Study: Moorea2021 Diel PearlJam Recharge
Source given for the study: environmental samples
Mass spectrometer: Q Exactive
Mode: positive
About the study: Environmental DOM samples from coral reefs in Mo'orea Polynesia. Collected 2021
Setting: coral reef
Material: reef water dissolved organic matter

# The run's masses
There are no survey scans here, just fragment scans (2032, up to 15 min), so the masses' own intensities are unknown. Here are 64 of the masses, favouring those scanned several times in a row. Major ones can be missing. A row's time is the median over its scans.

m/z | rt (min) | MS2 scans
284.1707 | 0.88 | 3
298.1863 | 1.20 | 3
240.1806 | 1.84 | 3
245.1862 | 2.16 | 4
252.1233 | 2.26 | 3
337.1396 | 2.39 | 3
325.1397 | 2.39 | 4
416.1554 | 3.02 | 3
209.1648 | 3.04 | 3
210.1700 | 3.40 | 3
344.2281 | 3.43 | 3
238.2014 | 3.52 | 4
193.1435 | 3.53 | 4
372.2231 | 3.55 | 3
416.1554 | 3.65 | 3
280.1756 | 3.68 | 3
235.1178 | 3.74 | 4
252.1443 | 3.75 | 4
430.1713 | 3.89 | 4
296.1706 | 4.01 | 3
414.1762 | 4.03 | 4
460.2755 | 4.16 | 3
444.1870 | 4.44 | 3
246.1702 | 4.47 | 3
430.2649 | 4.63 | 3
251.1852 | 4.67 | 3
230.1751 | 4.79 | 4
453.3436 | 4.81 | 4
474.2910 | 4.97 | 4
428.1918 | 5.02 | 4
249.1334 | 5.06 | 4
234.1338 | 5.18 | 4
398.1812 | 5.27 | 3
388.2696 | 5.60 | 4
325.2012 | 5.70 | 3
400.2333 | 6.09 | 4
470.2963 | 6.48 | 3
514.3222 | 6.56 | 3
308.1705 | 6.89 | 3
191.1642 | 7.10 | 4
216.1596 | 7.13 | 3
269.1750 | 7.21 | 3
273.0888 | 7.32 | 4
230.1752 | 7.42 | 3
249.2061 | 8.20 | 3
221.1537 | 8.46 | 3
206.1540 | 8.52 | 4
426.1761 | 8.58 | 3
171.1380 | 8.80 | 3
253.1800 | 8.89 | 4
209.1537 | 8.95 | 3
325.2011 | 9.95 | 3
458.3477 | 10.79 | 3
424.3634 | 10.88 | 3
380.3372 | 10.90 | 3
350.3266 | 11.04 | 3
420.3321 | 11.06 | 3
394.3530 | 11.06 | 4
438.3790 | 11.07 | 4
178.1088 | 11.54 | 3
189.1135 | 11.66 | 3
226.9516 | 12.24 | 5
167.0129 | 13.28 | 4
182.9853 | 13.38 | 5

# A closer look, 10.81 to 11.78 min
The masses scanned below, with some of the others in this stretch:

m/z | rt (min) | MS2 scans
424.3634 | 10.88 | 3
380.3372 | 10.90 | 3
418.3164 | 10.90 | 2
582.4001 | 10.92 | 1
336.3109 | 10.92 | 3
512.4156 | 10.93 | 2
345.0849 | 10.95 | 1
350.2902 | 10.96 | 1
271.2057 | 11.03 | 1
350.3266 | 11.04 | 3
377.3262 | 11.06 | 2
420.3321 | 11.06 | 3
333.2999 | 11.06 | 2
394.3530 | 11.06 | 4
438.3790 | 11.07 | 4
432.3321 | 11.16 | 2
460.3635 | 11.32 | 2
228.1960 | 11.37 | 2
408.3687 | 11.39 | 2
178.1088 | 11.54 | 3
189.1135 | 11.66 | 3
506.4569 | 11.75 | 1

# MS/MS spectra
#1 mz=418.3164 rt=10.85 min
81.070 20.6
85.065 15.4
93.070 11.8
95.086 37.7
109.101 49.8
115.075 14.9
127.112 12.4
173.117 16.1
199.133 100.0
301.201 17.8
Composition C22H44NO6+; not identified further. Estimated probability 1.00.
Fragment ions: m/z 81.070 C6H9+; m/z 85.065 C5H9O+; m/z 93.070 C7H9+; m/z 95.086 C7H11+; m/z 109.101 C8H13+; m/z 115.075 C6H11O2+; m/z 127.112 C8H15O+; m/z 173.117 C9H17O3+; m/z 199.133 C11H19O3+; m/z 301.201 C16H29O5+ (loss of C6H15NO)

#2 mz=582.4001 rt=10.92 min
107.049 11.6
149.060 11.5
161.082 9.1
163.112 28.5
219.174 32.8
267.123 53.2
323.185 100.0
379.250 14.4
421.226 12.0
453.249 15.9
Ion C32H56NO8+, likely [M+NH4]+ of C32H52O8; structure open. Estimated probability 0.91.
Fragment ions: m/z 107.049 C7H7O+; m/z 149.060 C9H9O2+; m/z 161.082 C7H13O4+; m/z 163.112 C11H15O+; m/z 219.174 C15H23O+; m/z 267.123 C14H19O5+; m/z 323.185 C18H27O5+; m/z 453.249 C24H37O8+ (loss of C8H19N)

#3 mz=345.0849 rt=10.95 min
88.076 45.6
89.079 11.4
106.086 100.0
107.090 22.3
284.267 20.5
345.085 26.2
Fragments with one fitting formula: 106.086 C4H12NO2+, 88.076 C4H10NO+. Ranked ion formulas (unconfirmed): C13H18N2O7P+, score 0.34.

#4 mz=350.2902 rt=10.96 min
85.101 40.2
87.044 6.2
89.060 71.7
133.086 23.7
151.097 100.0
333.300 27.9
Ion formula probably C18H40NO5+. Estimated probability 0.66.
Fragment ions: m/z 85.101 C6H13+; m/z 87.044 C4H7O2+; m/z 151.097 C6H15O4+ (loss of C12H25NO)

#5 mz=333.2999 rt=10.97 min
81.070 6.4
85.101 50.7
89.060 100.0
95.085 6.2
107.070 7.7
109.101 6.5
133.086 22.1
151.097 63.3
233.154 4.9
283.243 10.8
Composition C19H41O4+; not identified further. Estimated probability 1.00.
Fragment ions: m/z 81.070 C6H9+; m/z 85.101 C6H13+; m/z 95.085 C7H11+; m/z 107.070 C4H11O3+; m/z 109.101 C8H13+; m/z 151.097 C6H15O4+ (loss of C13H26)

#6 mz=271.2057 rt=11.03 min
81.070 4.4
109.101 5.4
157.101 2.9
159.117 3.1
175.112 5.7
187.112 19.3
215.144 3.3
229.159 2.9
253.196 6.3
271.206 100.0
Composition C19H27O+; not identified further. Estimated probability 1.00.
Fragment ions: m/z 81.070 C6H9+ (loss of C13H18O); m/z 109.101 C8H13+ (loss of C11H14O); m/z 157.101 C12H13+ (loss of C7H14O); m/z 159.117 C12H15+ (loss of C7H12O); m/z 175.112 C12H15O+ (loss of C7H12); m/z 187.112 C13H15O+ (loss of C6H12); m/z 215.144 C15H19O+ (loss of C4H8); m/z 229.159 C16H21O+ (loss of C3H6); m/z 253.196 C19H25+ (loss of H2O); m/z 271.206 precursor

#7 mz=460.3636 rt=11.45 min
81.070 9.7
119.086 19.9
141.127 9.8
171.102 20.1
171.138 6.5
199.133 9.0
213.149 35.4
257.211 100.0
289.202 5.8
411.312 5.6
Ion C25H50NO6+, likely [M+NH4]+ of C25H46O6; structure open. Estimated probability 0.86.
Fragment ions: m/z 81.070 C6H9+; m/z 119.086 C9H11+; m/z 141.127 C9H17O+; m/z 171.102 C9H15O3+; m/z 171.138 C10H19O2+; m/z 199.133 C11H19O3+; m/z 213.149 C12H21O3+; m/z 257.211 C15H29O3+; m/z 289.202 C15H29O5+ (loss of C10H21NO); m/z 411.312 C24H43O5+

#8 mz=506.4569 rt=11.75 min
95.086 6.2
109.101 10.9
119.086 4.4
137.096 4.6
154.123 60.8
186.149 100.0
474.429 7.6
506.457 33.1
Ion C32H60NO3+, likely [M+H]+ of C32H59NO3; structure open. Estimated probability 0.91.
Candidates for C32H59NO3 [M+H]+, with the chance of each: CCCCCCCCC=CCCCCCCCCCCCC(=O)NCC1(CC(=O)OC)CCCCC1 (in silico) (0.20); not listed (0.80)
Fragment ions: m/z 95.086 C7H11+; m/z 109.101 C8H13+; m/z 119.086 C9H11+; m/z 137.096 C9H13O+; m/z 154.123 C9H16NO+; m/z 186.149 C10H20NO2+; m/z 506.457 precursor

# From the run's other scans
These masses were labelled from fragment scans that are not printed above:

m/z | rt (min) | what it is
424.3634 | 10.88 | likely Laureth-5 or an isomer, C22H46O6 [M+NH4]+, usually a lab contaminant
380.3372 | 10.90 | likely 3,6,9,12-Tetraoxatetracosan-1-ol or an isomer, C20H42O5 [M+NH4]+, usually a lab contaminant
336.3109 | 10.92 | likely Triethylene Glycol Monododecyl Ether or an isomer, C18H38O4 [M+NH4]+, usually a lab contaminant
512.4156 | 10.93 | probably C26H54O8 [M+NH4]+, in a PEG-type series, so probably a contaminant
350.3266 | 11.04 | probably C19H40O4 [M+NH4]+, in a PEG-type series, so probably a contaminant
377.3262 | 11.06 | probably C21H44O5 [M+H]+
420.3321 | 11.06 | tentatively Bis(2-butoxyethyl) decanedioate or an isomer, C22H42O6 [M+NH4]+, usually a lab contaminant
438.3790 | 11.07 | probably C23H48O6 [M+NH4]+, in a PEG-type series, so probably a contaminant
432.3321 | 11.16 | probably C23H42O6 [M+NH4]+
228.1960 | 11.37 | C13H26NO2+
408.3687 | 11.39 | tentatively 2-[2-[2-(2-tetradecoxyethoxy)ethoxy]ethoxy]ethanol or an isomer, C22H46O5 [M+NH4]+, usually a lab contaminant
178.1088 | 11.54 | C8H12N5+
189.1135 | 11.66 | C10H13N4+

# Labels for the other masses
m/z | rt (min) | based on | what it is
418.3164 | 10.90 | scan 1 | C22H44NO6+
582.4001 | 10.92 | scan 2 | probably C32H52O8 [M+NH4]+
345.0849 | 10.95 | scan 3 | unlabelled
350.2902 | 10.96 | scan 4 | tentatively C18H40NO5+
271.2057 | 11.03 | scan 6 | C19H27O+
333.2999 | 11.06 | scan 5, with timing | probably [M+H]+ of the molecule that gives 350.3266 (C19H40O4), in a PEG-type series, so probably a contaminant
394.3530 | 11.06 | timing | probably [M+NH4]+ of the molecule that gives 377.3262 (C21H44O5)
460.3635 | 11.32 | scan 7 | probably C25H46O6 [M+NH4]+
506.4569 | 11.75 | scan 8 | probably C32H59NO3 [M+H]+

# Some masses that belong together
- At 11.04 min, 2 masses probably come from one molecule, C19H40O4, in a PEG-type series, so probably a contaminant: 350.3266 [M+NH4]+ and 333.2999 [M+H]+.
- At 11.06 min, 2 masses probably come from one molecule, C21H44O5: 377.3262 [M+H]+ and 394.3530 [M+NH4]+.